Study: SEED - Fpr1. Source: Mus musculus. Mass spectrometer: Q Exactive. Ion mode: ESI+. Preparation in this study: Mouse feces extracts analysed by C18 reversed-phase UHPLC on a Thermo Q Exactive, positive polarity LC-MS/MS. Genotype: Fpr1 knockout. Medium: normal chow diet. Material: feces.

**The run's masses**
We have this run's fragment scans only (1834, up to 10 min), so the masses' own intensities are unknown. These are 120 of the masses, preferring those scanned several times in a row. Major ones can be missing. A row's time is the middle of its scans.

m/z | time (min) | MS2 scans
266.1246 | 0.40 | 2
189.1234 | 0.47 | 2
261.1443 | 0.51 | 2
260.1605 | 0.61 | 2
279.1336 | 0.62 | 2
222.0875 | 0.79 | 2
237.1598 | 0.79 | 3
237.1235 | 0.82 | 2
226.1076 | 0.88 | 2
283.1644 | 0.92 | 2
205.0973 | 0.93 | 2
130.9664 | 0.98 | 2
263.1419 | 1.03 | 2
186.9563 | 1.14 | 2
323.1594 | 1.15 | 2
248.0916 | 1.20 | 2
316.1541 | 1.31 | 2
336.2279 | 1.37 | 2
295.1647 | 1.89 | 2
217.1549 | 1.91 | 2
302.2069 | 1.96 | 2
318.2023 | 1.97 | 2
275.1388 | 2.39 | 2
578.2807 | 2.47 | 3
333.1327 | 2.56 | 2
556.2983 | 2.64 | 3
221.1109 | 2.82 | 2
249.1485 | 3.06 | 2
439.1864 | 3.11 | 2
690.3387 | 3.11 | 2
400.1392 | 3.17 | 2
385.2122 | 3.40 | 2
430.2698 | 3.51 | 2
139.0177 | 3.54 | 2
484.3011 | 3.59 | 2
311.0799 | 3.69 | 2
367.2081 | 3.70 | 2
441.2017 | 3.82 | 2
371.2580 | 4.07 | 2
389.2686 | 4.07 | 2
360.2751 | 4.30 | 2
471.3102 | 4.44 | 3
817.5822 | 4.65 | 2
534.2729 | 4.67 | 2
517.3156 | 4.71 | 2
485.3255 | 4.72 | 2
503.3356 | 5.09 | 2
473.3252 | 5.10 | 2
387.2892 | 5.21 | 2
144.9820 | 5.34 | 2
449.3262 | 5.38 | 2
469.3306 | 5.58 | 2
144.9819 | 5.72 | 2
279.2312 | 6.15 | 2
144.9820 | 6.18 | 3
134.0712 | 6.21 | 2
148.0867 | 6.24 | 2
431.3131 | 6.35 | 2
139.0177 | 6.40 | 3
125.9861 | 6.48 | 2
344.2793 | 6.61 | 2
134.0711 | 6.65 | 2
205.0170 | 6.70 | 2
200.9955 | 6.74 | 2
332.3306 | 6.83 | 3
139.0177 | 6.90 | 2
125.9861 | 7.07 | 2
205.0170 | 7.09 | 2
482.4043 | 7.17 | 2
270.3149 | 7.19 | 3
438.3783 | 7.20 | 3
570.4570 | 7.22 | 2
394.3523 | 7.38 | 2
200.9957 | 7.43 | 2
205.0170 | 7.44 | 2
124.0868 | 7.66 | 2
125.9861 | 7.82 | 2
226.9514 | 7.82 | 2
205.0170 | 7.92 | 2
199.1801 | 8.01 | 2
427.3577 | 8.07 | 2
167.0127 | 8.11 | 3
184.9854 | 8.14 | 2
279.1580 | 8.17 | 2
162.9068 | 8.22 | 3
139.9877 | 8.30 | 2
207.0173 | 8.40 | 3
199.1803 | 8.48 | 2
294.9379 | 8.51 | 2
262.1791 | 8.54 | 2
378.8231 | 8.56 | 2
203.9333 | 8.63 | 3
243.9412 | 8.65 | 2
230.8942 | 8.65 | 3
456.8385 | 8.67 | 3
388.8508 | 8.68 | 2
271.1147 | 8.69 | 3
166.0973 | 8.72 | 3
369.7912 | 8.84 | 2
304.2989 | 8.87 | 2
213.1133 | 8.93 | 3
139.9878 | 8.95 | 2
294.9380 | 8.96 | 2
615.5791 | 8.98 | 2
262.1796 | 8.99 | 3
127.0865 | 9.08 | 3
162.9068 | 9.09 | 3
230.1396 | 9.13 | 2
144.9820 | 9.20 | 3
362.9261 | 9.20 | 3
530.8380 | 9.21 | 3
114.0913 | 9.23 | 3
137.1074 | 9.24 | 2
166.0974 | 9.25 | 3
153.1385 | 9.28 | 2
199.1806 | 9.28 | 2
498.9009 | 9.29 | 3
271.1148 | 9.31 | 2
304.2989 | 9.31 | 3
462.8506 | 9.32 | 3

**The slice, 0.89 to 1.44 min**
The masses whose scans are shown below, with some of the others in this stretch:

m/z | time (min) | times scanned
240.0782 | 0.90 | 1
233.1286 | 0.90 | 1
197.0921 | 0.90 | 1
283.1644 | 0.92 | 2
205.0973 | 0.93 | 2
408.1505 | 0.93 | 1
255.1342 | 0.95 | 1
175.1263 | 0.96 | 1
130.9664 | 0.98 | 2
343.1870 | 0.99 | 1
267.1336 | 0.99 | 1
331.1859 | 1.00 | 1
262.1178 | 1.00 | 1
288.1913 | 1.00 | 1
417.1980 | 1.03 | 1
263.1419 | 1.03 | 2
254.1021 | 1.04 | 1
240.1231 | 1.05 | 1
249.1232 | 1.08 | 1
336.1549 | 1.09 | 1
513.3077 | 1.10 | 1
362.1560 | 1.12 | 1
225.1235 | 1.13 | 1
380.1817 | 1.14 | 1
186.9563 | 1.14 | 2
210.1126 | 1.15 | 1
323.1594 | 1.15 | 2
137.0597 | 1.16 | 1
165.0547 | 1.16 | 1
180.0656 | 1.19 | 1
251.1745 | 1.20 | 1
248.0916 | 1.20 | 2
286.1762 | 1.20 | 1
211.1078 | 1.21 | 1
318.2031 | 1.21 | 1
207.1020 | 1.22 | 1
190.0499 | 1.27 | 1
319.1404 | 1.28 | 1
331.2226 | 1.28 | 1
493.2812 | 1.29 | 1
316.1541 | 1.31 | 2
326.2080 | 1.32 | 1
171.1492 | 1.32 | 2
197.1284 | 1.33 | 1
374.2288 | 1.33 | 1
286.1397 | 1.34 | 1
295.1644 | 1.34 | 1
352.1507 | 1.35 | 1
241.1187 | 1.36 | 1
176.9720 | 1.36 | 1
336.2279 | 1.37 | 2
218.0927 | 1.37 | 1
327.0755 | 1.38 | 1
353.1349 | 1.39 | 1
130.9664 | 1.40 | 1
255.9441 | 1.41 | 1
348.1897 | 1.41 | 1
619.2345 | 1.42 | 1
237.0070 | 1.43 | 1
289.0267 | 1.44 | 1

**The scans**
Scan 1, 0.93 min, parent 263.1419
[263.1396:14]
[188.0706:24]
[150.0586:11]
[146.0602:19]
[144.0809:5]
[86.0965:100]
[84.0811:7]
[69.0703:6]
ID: [M+H]+ of C11H22N2O3S. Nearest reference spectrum H-Ile-Met-OH, OC(=O)C(CCSC)NC(=O)C(N)C(C)CC; the fit is partial, so an isomer is as likely. Could also be Leu-met (CSCCC(NC(=O)C(N)CC(C)C)C(=O)O).
Peak formulas, by exact mass: m/z 69.0703 C5H9+ | m/z 84.0811 C5H10N+ | m/z 86.0965 C5H12N+ | m/z 150.0586 C5H12NO2S+ | m/z 263.1396 C11H23N2O3S+ (precursor)

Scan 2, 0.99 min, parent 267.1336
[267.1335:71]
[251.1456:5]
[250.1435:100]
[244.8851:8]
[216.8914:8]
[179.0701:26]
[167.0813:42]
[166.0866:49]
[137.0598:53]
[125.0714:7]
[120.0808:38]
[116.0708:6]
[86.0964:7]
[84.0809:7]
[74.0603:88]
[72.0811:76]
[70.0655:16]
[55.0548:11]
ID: Composition C13H19N2O4+; not identified further. Estimated probability 0.99.
Peak formulas, by exact mass: m/z 55.0548 C4H7+ | m/z 70.0655 C4H8N+ | m/z 72.0811 C4H10N+ | m/z 74.0603 C3H8NO+ | m/z 84.0809 C5H10N+ | m/z 86.0964 C5H12N+ | m/z 116.0708 C5H10NO2+ | m/z 120.0808 C8H10N+ | m/z 125.0714 C6H9N2O+ | m/z 137.0598 C8H9O2+ | m/z 166.0866 C9H12NO2+ | m/z 167.0813 C8H11N2O2+ | m/z 179.0701 C10H11O3+ | m/z 267.1335 C13H19N2O4+ (precursor)

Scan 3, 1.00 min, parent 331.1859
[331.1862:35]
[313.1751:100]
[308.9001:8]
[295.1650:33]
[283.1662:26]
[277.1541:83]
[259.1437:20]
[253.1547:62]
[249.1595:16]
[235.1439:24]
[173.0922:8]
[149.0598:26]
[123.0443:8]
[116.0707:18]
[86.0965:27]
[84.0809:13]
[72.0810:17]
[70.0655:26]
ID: C15H27N2O6+; most likely C15H26N2O6 as [M+H]+. No structure assigned. Estimated probability 0.74.
Peak formulas, by exact mass: m/z 70.0655 C4H8N+ | m/z 72.0810 C4H10N+ | m/z 84.0809 C5H10N+ | m/z 86.0965 C5H12N+ | m/z 116.0707 C5H10NO2+ | m/z 123.0443 C7H7O2+ | m/z 149.0598 C9H9O2+ | m/z 173.0922 C7H13N2O3+ | m/z 235.1439 C13H19N2O2+ | m/z 249.1595 C14H21N2O2+ | m/z 253.1547 C13H21N2O3+ | m/z 259.1437 C15H19N2O2+ | m/z 277.1541 C15H21N2O3+ | m/z 283.1662 C14H23N2O4+ | m/z 295.1650 C15H23N2O4+ | m/z 313.1751 C15H25N2O5+ | m/z 331.1862 C15H27N2O6+ (precursor)

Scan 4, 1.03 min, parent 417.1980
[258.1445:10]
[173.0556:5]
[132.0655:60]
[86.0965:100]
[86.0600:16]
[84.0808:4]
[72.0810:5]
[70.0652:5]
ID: C17H29N4O8+; most likely C17H28N4O8 as [M+H]+. No structure assigned. Estimated probability 0.99.
Possible structures for C17H28N4O8 [M+H]+ (probability): CCC(C)C(NC(=O)C(CC(=O)O)NC(=O)CN)C(=O)N1CC(O)CC1C(=O)O (in silico) (15%) | CC(C)CC(NC(=O)C(CC(=O)O)NC(=O)CN)C(=O)N1CC(O)CC1C(=O)O (in silico) (4%) | none of these (81%)
Peak formulas, by exact mass: m/z 70.0652 C4H8N+ | m/z 72.0810 C4H10N+ | m/z 84.0808 C5H10N+ | m/z 86.0600 C4H8NO+ | m/z 86.0965 C5H12N+ | m/z 132.0655 C5H10NO3+ | m/z 173.0556 C6H9N2O4+ | m/z 258.1445 C11H20N3O4+

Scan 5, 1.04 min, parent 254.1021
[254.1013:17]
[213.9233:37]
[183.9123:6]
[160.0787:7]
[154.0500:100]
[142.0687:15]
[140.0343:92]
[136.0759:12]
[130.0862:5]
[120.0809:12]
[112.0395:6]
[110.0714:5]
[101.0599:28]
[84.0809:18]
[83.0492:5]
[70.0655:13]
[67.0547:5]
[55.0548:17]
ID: Composition C12H16NO5+; not identified further. Estimated probability 0.99.
Peak formulas, by exact mass: m/z 55.0548 C4H7+ | m/z 67.0547 C5H7+ | m/z 70.0655 C4H8N+ | m/z 83.0492 C5H7O+ | m/z 84.0809 C5H10N+ | m/z 101.0599 C5H9O2+ | m/z 112.0395 C5H6NO2+ | m/z 120.0809 C8H10N+ | m/z 130.0862 C6H12NO2+ | m/z 136.0759 C8H10NO+ | m/z 140.0343 C6H6NO3+ | m/z 154.0500 C7H8NO3+ | m/z 254.1013 C12H16NO5+ (precursor)

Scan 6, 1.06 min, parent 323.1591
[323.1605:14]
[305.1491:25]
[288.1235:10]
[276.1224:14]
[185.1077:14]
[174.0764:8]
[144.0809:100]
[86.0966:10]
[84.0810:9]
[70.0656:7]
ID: C16H23N2O5+; most likely C16H22N2O5 as [M+H]+. No structure assigned. Estimated probability 0.95.
Possible structures for C16H22N2O5 [M+H]+ (probability): OCC1OC(O)C(NCCc2c[nH]c3ccccc23)C(O)C1O (in silico) (7%) | NCCc1cn(C2OC(CO)C(O)C(O)C2O)c2ccccc12 (6%) | OCC1OC(NCCc2c[nH]c3ccccc23)C(O)C(O)C1O (in silico) (3%) | none of these (84%)
Peak formulas, by exact mass: m/z 70.0656 C4H8N+ | m/z 84.0810 C5H10N+ | m/z 86.0966 C5H12N+ | m/z 144.0809 C10H10N+ | m/z 174.0764 C7H12NO4+ | m/z 185.1077 C12H13N2+ | m/z 276.1224 C15H18NO4+ | m/z 288.1235 C16H18NO4+ | m/z 305.1491 C16H21N2O4+ | m/z 323.1605 C16H23N2O5+ (precursor)

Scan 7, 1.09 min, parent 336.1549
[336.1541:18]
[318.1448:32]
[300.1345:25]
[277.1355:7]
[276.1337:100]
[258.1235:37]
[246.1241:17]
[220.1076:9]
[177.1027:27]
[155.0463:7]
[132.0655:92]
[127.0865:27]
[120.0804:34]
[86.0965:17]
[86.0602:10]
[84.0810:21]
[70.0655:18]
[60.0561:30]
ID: C16H22N3O5+; most likely C16H21N3O5 as [M+H]+. No structure assigned. Estimated probability 0.73.
Peak formulas, by exact mass: m/z 70.0655 C4H8N+ | m/z 84.0810 C5H10N+ | m/z 86.0602 C4H8NO+ | m/z 86.0965 C5H12N+ | m/z 120.0804 C8H10N+ | m/z 127.0865 C6H11N2O+ | m/z 132.0655 C5H10NO3+ | m/z 177.1027 C10H13N2O+ | m/z 220.1076 C11H14N3O2+ | m/z 246.1241 C13H16N3O2+ | m/z 258.1235 C14H16N3O2+ | m/z 276.1337 C14H18N3O3+ | m/z 300.1345 C16H18N3O3+ | m/z 318.1448 C16H20N3O4+ | m/z 336.1541 C16H22N3O5+ (precursor)

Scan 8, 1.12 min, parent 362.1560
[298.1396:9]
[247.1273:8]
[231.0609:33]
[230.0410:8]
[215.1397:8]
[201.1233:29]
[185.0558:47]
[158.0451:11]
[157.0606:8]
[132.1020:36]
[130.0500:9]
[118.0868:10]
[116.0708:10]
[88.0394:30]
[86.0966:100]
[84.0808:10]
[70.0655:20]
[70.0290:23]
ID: C14H24N3O8+; most likely C14H23N3O8 as [M+H]+. No structure assigned. Estimated probability 0.96.
Possible structures for C14H23N3O8 [M+H]+ (probability): Asp-Asp-Ile, CCC(C)C(NC(=O)C(CC(=O)O)NC(=O)C(N)CC(=O)O)C(=O)O (12%) | Asp-Asp-Leu, CC(C)CC(NC(=O)C(CC(=O)O)NC(=O)C(N)CC(=O)O)C(=O)O (11%) | none of these (77%)
Peak formulas, by exact mass: m/z 70.0290 C3H4NO+ | m/z 70.0655 C4H8N+ | m/z 84.0808 C5H10N+ | m/z 86.0966 C5H12N+ | m/z 88.0394 C3H6NO2+ | m/z 116.0708 C5H10NO2+ | m/z 118.0868 C5H12NO2+ | m/z 130.0500 C5H8NO3+ | m/z 132.1020 C6H14NO2+ | m/z 157.0606 C6H9N2O3+ | m/z 158.0451 C6H8NO4+ | m/z 185.0558 C7H9N2O4+ | m/z 201.1233 C9H17N2O3+ | m/z 215.1397 C10H19N2O3+ | m/z 230.0410 C7H8N3O6+ | m/z 231.0609 C8H11N2O6+ | m/z 298.1396 C13H20N3O5+

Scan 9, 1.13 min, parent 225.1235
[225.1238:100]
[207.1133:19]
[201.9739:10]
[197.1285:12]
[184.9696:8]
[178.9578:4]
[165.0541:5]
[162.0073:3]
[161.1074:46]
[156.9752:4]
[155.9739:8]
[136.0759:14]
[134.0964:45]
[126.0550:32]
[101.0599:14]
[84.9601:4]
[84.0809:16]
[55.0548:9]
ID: Composition C11H17N2O3+; not identified further. Estimated probability 0.98.
Peak formulas, by exact mass: m/z 55.0548 C4H7+ | m/z 84.0809 C5H10N+ | m/z 101.0599 C5H9O2+ | m/z 126.0550 C6H8NO2+ | m/z 134.0964 C9H12N+ | m/z 136.0759 C8H10NO+ | m/z 161.1074 C10H13N2+ | m/z 165.0541 C9H9O3+ | m/z 197.1285 C10H17N2O2+ | m/z 207.1133 C11H15N2O2+ | m/z 225.1238 C11H17N2O3+ (precursor)

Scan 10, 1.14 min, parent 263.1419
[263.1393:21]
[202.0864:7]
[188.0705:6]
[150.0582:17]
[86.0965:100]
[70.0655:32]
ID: Composition C11H23N2O3S+; not identified further. Estimated probability 0.95. Class: Carboxylic acids and derivatives.
Peak formulas, by exact mass: m/z 70.0655 C4H8N+ | m/z 86.0965 C5H12N+ | m/z 150.0582 C5H12NO2S+

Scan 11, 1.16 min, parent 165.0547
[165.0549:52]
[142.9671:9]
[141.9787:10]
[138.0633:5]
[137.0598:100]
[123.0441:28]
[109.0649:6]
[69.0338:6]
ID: Composition C9H9O3+; not identified further. Estimated probability 1.00.
Peak formulas, by exact mass: m/z 69.0338 C4H5O+ | m/z 109.0649 C7H9O+ | m/z 123.0441 C7H7O2+ | m/z 137.0598 C8H9O2+ | m/z 165.0549 C9H9O3+ (precursor)

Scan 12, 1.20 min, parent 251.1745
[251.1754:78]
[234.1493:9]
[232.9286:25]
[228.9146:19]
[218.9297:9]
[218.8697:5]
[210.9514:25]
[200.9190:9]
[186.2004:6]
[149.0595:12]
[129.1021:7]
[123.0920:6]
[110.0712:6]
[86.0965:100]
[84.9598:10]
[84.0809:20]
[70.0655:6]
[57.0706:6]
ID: Composition C14H23N2O2+; not identified further. Estimated probability 0.97.
Possible structures for C14H22N2O2 [M+H]+ (probability): N-(5-aminopentyl)-2-(4-methoxyphenyl)acetamide, COc1ccc(CC(=O)NCCCCCN)cc1 (7%) | N-(5-aminopentyl)-2-(3-methoxyphenyl)acetamide, COc1cccc(CC(=O)NCCCCCN)c1 (5%) | NCCCCCNC(=O)C(O)Cc1ccccc1 (in silico) (4%) | NCCCCCNC(=O)CCc1ccccc1O (in silico) (3%) | none of these (81%)
Peak formulas, by exact mass: m/z 57.0706 C4H9+ | m/z 70.0655 C4H8N+ | m/z 84.0809 C5H10N+ | m/z 86.0965 C5H12N+ | m/z 123.0920 C7H11N2+ | m/z 129.1021 C6H13N2O+ | m/z 149.0595 C9H9O2+ | m/z 234.1493 C14H20NO2+ | m/z 251.1754 C14H23N2O2+ (precursor)

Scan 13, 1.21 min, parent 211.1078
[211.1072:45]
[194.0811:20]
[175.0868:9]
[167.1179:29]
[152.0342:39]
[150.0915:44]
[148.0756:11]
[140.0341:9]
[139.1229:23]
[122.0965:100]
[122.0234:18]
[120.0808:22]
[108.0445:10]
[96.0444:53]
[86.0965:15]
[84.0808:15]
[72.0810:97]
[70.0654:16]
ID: C10H15N2O3+; most likely C10H14N2O3 as [M+H]+. No structure assigned. Estimated probability 0.90.
Possible structures for C10H14N2O3 [M+H]+ (probability): NCCCCn1c(C=O)ccc1C(=O)O (in silico) (12%) | none of these (88%)
Peak formulas, by exact mass: m/z 70.0654 C4H8N+ | m/z 72.0810 C4H10N+ | m/z 84.0808 C5H10N+ | m/z 86.0965 C5H12N+ | m/z 96.0444 C5H6NO+ | m/z 108.0445 C6H6NO+ | m/z 120.0808 C8H10N+ | m/z 122.0234 C6H4NO2+ | m/z 122.0965 C8H12N+ | m/z 139.1229 C8H15N2+ | m/z 140.0341 C6H6NO3+ | m/z 148.0756 C9H10NO+ | m/z 150.0915 C9H12NO+ | m/z 152.0342 C7H6NO3+ | m/z 167.1179 C9H15N2O+ | m/z 175.0868 C10H11N2O+ | m/z 194.0811 C10H12NO3+ | m/z 211.1072 C10H15N2O3+ (precursor)

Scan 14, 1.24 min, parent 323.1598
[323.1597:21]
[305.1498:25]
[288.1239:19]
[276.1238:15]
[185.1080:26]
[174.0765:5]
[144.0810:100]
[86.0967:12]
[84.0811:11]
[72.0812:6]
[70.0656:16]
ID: C16H23N2O5+; most likely C16H22N2O5 as [M+H]+. No structure assigned. Estimated probability 0.95.
Possible structures for C16H22N2O5 [M+H]+ (probability): OCC1OC(O)C(NCCc2c[nH]c3ccccc23)C(O)C1O (in silico) (7%) | NCCc1cn(C2OC(CO)C(O)C(O)C2O)c2ccccc12 (6%) | OCC1OC(NCCc2c[nH]c3ccccc23)C(O)C(O)C1O (in silico) (3%) | none of these (84%)
Peak formulas, by exact mass: m/z 70.0656 C4H8N+ | m/z 72.0812 C4H10N+ | m/z 84.0811 C5H10N+ | m/z 86.0967 C5H12N+ | m/z 144.0810 C10H10N+ | m/z 174.0765 C7H12NO4+ | m/z 185.1080 C12H13N2+ | m/z 276.1238 C15H18NO4+ | m/z 288.1239 C16H18NO4+ | m/z 305.1498 C16H21N2O4+ | m/z 323.1597 C16H23N2O5+ (precursor)

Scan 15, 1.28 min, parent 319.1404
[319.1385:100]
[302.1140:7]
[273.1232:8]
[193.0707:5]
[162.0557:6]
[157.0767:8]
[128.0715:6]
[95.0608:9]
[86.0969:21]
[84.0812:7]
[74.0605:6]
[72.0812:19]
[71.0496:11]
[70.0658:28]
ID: Tentatively NCC(=O)NC(Cc1c[nH]c2ccccc12)C(=O)NCC(=O)O or a related isomer (C15H18N4O4, [M+H]+). A better scan would help confirm this. Estimated probability 0.51.
Peak formulas, by exact mass: m/z 70.0658 C4H8N+ | m/z 71.0496 C4H7O+ | m/z 72.0812 C4H10N+ | m/z 74.0605 C3H8NO+ | m/z 84.0812 C5H10N+ | m/z 86.0969 C5H12N+ | m/z 95.0608 C5H7N2+ | m/z 128.0715 C6H10NO2+ | m/z 157.0767 C10H9N2+ | m/z 162.0557 C9H8NO2+ | m/z 302.1140 C15H16N3O4+ | m/z 319.1385 C15H19N4O4+ (precursor)

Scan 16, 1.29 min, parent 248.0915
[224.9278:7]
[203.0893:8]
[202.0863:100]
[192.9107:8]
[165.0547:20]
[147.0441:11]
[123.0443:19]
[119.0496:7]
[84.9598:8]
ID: C13H14NO4+; most likely C13H13NO4 as [M+H]+. No structure assigned. Estimated probability 0.97.
Possible structures for C13H13NO4 [M+H]+ (probability): 2-(but-2-ynoylamino)-3-(4-hydroxyphenyl)propanoic acid, CC#CC(=O)NC(Cc1ccc(O)cc1)C(=O)O (40%) | none of these (60%)
Peak formulas, by exact mass: m/z 119.0496 C8H7O+ | m/z 123.0443 C7H7O2+ | m/z 147.0441 C9H7O2+ | m/z 165.0547 C9H9O3+ | m/z 202.0863 C12H12NO2+

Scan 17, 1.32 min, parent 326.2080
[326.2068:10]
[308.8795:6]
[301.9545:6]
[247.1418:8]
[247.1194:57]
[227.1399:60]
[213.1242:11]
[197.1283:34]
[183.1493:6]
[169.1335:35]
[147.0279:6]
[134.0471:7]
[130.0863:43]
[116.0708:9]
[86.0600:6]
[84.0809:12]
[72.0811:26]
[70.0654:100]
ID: C16H28N3O4+; most likely C16H27N3O4 as [M+H]+. No structure assigned. Estimated probability 0.85.
Possible structures for C16H27N3O4 [M+H]+ (probability): Ile-Pro-Pro, CCC(C)C(N)C(=O)N1CCCC1C(=O)N1CCCC1C(=O)O (29%) | Leu-Pro-Pro, CC(C)CC(N)C(=O)N1CCCC1C(=O)N1CCCC1C(=O)O (7%) | COC(=O)C1CCCN1C(=O)C1CCCN1C(=O)C(N)C(C)C (in silico) (4%) | none of these (60%)
Peak formulas, by exact mass: m/z 70.0654 C4H8N+ | m/z 72.0811 C4H10N+ | m/z 84.0809 C5H10N+ | m/z 86.0600 C4H8NO+ | m/z 116.0708 C5H10NO2+ | m/z 130.0863 C6H12NO2+ | m/z 169.1335 C9H17N2O+ | m/z 183.1493 C10H19N2O+ | m/z 197.1283 C10H17N2O2+ | m/z 213.1242 C10H17N2O3+ | m/z 227.1399 C11H19N2O3+ | m/z 247.1194 C14H17NO3+• | m/z 326.2068 C16H28N3O4+ (precursor)

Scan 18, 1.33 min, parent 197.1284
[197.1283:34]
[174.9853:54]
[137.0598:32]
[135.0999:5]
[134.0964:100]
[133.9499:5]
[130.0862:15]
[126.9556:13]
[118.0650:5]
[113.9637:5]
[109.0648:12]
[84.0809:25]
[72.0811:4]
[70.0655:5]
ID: Best ion formula, uncertain: C10H17N2O2+. Estimated probability 0.69.
Possible structures for C10H16N2O2 [M+H]+ (probability): alpha-Amino-1H-pyrrole-1-hexanoic acid, NC(CCCCn1cccc1)C(=O)O (28%) | none of these (72%)
Peak formulas, by exact mass: m/z 70.0655 C4H8N+ | m/z 72.0811 C4H10N+ | m/z 84.0809 C5H10N+ | m/z 109.0648 C7H9O+ | m/z 118.0650 C8H8N+ | m/z 130.0862 C6H12NO2+ | m/z 134.0964 C9H12N+ | m/z 137.0598 C8H9O2+ | m/z 197.1283 C10H17N2O2+ (precursor)

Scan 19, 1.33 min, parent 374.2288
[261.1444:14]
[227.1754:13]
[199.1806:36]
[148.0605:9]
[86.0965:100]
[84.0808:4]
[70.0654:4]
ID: Tentatively Ile-Ile-Glu, CCC(C)C(N)C(=O)NC(C(=O)NC(CCC(=O)O)C(=O)O)C(C)CC or a related isomer (C17H31N3O6, [M+H]+). Estimated probability 0.51.
Possible structures for C17H31N3O6 [M+H]+ (probability): Ile-Ile-Glu, CCC(C)C(N)C(=O)NC(C(=O)NC(CCC(=O)O)C(=O)O)C(C)CC (17%) | Leu-Leu-Glu, CC(C)CC(N)C(=O)NC(CC(C)C)C(=O)NC(CCC(=O)O)C(=O)O (10%) | Ile-Leu-Glu, CCC(C)C(N)C(=O)NC(CC(C)C)C(=O)NC(CCC(=O)O)C(=O)O (7%) | Leu-Ile-Glu, CCC(C)C(NC(=O)C(N)CC(C)C)C(=O)NC(CCC(=O)O)C(=O)O (5%) | none of these (61%)
Peak formulas, by exact mass: m/z 70.0654 C4H8N+ | m/z 84.0808 C5H10N+ | m/z 86.0965 C5H12N+ | m/z 148.0605 C5H10NO4+ | m/z 199.1806 C11H23N2O+ | m/z 227.1754 C12H23N2O2+ | m/z 261.1444 C11H21N2O5+

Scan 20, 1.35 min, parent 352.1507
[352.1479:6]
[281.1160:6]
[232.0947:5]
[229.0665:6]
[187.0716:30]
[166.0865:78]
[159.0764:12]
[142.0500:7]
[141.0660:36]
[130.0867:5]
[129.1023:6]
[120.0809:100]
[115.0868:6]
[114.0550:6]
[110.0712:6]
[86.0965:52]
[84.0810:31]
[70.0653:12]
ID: Tentatively Ala-Asp-Phe, CC(N)C(=O)NC(CC(=O)O)C(=O)NC(Cc1ccccc1)C(=O)O or a related isomer (C16H21N3O6, [M+H]+). Estimated probability 0.65.
Peak formulas, by exact mass: m/z 70.0653 C4H8N+ | m/z 84.0810 C5H10N+ | m/z 86.0965 C5H12N+ | m/z 110.0712 C5H8N3+ | m/z 114.0550 C5H8NO2+ | m/z 115.0868 C5H11N2O+ | m/z 120.0809 C8H10N+ | m/z 129.1023 C6H13N2O+ | m/z 130.0867 C6H12NO2+ | m/z 141.0660 C6H9N2O2+ | m/z 142.0500 C6H8NO3+ | m/z 159.0764 C6H11N2O3+ | m/z 166.0865 C9H12NO2+ | m/z 187.0716 C7H11N2O4+ | m/z 352.1479 C16H22N3O6+ (precursor)

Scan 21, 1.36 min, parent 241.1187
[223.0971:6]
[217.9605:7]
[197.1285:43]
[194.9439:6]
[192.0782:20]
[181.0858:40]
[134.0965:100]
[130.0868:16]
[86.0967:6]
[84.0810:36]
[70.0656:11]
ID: C11H17N2O4+; most likely C11H16N2O4 as [M+H]+. No structure assigned. Estimated probability 0.87. Class: Carboxylic acids and derivatives.
Possible structures for C11H16N2O4 [M+H]+ (probability): NC(CCCCn1cccc1C(=O)O)C(=O)O (in silico) (12%) | none of these (88%)
Peak formulas, by exact mass: m/z 70.0656 C4H8N+ | m/z 84.0810 C5H10N+ | m/z 86.0967 C5H12N+ | m/z 130.0868 C6H12NO2+ | m/z 134.0965 C9H12N+ | m/z 181.0858 C10H13O3+ | m/z 197.1285 C10H17N2O2+

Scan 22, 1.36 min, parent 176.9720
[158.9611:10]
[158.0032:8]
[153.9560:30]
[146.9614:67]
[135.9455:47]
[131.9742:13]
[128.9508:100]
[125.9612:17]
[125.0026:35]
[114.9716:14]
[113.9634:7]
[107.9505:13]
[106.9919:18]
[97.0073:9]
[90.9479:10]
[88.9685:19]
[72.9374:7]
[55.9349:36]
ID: Reads as inorganic or metal-containing ion. Estimated probability 0.80.

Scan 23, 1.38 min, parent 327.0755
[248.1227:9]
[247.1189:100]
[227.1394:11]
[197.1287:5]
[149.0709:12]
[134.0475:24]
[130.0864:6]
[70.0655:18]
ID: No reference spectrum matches. Candidate ion formulas, none certain: C12H15N4O5S+, score 0.29. Mass differences fit SO3 to 247.1189. Small ions: 130.0864 C6H12NO2+, 70.0655 C4H8N+. Possible markers: 70.0655 (proline immonium).

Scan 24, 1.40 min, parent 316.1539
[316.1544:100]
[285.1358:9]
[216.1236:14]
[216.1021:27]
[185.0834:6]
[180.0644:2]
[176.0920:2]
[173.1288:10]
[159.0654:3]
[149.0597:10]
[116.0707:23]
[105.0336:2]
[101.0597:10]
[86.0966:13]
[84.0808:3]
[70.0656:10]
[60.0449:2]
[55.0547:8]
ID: Composition C18H22NO4+; not identified further. Estimated probability 0.98.
Peak formulas, by exact mass: m/z 55.0547 C4H7+ | m/z 60.0449 C2H6NO+ | m/z 70.0656 C4H8N+ | m/z 84.0808 C5H10N+ | m/z 86.0966 C5H12N+ | m/z 101.0597 C5H9O2+ | m/z 105.0336 C7H5O+ | m/z 116.0707 C5H10NO2+ | m/z 149.0597 C9H9O2+ | m/z 159.0654 C7H11O4+ | m/z 176.0920 C7H14NO4+ | m/z 185.0834 C12H11NO+• | m/z 216.1021 C13H14NO2+ | m/z 216.1236 C10H18NO4+ | m/z 285.1358 C17H19NO3+• | m/z 316.1544 C18H22NO4+ (precursor)

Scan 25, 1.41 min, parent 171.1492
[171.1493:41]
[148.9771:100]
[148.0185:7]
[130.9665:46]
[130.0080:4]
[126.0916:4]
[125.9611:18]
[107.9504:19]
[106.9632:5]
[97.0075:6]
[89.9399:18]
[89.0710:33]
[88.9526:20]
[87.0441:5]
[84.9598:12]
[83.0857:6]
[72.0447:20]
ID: Best ion formula, uncertain: C9H19N2O+. Much of the strong signal is not assigned to this ion.

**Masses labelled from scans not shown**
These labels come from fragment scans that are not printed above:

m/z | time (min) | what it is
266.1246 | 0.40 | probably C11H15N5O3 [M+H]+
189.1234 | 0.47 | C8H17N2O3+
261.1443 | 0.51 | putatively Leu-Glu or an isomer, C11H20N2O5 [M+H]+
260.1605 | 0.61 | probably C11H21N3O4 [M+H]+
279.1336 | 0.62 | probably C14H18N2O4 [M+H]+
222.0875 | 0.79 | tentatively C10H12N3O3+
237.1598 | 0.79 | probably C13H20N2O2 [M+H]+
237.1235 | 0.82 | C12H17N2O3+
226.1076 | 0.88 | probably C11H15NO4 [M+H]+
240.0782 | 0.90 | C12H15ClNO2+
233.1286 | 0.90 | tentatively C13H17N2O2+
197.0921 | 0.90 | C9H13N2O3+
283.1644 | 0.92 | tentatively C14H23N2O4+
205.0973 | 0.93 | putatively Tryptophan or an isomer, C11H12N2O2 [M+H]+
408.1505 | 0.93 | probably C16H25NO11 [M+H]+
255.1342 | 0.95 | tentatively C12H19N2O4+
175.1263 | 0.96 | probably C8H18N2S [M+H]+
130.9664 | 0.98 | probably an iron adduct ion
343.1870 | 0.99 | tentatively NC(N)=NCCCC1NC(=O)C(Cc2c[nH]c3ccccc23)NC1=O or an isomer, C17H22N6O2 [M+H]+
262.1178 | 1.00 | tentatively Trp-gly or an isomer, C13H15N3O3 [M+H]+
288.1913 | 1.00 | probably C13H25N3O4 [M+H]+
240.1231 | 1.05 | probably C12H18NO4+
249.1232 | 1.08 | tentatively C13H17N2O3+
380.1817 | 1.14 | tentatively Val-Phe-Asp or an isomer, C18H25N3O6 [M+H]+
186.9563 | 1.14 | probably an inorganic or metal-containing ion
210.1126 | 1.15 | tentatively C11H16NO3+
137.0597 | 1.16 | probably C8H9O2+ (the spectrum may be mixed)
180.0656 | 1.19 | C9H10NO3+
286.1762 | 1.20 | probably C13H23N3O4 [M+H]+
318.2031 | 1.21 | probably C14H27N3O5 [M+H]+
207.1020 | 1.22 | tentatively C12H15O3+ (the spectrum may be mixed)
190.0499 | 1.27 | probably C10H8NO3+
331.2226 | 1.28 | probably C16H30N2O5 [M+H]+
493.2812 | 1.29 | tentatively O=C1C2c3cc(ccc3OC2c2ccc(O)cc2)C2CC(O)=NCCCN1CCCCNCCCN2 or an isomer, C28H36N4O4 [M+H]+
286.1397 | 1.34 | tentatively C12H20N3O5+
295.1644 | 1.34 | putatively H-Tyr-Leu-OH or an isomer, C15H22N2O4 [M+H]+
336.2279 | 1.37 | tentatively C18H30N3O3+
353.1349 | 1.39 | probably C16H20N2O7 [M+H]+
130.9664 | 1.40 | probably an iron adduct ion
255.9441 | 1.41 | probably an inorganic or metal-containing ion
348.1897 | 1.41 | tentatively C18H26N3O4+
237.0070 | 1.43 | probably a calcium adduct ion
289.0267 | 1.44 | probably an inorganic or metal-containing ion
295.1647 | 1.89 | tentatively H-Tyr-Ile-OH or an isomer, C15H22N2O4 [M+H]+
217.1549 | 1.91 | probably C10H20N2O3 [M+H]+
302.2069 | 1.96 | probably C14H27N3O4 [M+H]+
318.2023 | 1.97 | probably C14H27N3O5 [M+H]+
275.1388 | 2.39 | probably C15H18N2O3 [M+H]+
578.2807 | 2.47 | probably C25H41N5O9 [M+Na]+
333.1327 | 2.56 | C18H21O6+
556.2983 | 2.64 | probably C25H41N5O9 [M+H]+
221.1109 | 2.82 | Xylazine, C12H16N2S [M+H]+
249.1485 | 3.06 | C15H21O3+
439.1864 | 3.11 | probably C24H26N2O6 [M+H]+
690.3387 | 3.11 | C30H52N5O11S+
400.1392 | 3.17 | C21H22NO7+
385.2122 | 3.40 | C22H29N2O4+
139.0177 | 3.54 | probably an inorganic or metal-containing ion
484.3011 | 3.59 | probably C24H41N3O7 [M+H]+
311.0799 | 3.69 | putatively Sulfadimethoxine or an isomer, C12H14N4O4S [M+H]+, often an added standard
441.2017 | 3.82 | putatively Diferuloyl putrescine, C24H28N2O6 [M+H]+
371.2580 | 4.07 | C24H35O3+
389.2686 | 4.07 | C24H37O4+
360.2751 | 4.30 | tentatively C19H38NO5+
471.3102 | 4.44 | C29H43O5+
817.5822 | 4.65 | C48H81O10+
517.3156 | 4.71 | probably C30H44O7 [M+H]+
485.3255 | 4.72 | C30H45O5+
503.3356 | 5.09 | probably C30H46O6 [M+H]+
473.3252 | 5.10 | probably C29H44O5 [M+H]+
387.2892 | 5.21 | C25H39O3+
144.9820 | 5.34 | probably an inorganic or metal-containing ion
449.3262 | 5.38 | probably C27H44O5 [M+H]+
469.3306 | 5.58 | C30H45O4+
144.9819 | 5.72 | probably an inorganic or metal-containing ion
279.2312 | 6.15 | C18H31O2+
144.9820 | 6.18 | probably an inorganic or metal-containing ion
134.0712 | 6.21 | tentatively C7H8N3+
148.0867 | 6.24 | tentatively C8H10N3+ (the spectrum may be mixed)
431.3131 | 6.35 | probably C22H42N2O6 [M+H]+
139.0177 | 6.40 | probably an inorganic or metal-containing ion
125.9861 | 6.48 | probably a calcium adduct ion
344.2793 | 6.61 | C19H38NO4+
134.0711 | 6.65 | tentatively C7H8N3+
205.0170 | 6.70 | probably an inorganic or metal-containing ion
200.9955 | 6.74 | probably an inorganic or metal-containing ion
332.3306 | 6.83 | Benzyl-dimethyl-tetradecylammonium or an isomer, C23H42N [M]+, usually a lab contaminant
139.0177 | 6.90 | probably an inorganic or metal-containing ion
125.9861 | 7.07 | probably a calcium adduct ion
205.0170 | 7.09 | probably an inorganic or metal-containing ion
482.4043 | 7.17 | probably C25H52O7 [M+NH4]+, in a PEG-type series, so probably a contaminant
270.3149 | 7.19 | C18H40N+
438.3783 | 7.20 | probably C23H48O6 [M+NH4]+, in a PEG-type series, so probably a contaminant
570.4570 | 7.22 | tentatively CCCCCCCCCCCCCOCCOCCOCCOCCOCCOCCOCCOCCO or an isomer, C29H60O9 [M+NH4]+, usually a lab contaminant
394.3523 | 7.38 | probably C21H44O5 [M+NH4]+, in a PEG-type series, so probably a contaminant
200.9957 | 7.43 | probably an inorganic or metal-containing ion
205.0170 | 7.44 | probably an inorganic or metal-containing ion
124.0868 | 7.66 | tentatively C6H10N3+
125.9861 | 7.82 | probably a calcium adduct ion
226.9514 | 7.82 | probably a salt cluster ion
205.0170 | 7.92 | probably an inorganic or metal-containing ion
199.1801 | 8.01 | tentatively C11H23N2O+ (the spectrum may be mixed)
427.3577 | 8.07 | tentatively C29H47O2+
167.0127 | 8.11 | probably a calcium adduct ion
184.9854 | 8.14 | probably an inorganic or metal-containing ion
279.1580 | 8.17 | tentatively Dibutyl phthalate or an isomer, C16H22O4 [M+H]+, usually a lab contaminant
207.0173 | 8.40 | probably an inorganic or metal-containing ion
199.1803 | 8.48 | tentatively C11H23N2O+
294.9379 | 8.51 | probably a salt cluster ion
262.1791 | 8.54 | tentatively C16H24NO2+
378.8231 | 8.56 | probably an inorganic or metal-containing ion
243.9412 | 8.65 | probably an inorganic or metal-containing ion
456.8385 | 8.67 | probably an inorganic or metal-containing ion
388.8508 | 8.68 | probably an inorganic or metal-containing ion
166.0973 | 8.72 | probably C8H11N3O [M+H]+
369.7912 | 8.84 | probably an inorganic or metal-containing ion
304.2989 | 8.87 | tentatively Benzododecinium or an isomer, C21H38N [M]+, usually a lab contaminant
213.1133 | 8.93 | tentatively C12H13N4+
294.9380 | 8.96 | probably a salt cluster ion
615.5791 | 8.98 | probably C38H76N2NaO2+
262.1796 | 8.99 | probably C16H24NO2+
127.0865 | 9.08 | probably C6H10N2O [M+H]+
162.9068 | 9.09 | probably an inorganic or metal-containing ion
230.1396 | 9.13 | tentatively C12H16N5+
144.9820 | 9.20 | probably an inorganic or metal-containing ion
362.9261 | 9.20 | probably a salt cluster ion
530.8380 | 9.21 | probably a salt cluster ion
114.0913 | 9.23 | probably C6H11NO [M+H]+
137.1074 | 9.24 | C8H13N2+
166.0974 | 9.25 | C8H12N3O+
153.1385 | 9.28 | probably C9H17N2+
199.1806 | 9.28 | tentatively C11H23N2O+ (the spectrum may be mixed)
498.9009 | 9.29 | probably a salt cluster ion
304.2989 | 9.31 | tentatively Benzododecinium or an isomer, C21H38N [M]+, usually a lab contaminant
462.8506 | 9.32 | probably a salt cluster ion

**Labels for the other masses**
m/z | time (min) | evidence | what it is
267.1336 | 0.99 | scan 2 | C13H19N2O4+
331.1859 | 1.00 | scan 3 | probably C15H26N2O6 [M+H]+
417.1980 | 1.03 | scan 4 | probably C17H28N4O8 [M+H]+
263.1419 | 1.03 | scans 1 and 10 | tentatively H-Ile-Met-OH or an isomer, C11H22N2O3S [M+H]+
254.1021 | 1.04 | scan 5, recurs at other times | C12H16NO5+ (perhaps background, or a peak's tail)
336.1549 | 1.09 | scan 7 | probably C16H21N3O5 [M+H]+
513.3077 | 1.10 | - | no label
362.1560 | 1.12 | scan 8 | probably C14H23N3O8 [M+H]+
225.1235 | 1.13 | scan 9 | C11H17N2O3+
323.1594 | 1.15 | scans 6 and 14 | probably C16H22N2O5 [M+H]+
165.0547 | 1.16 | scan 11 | C9H9O3+
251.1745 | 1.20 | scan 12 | C14H23N2O2+
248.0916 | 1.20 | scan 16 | probably C13H13NO4 [M+H]+
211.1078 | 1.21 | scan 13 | probably C10H14N2O3 [M+H]+
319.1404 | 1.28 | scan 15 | tentatively NCC(=O)NC(Cc1c[nH]c2ccccc12)C(=O)NCC(=O)O or an isomer, C15H18N4O4 [M+H]+
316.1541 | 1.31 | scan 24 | C18H22NO4+
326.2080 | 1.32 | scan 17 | probably C16H27N3O4 [M+H]+
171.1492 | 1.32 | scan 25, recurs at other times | tentatively C9H19N2O+ (the spectrum may be mixed) (perhaps background, or a peak's tail)
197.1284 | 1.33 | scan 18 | tentatively C10H17N2O2+
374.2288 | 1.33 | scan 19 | tentatively Ile-Ile-Glu or an isomer, C17H31N3O6 [M+H]+
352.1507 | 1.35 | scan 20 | tentatively Ala-Asp-Phe or an isomer, C16H21N3O6 [M+H]+
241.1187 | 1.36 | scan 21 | probably C11H16N2O4 [M+H]+
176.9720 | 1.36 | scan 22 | probably an inorganic or metal-containing ion
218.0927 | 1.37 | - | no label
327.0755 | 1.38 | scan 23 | no label
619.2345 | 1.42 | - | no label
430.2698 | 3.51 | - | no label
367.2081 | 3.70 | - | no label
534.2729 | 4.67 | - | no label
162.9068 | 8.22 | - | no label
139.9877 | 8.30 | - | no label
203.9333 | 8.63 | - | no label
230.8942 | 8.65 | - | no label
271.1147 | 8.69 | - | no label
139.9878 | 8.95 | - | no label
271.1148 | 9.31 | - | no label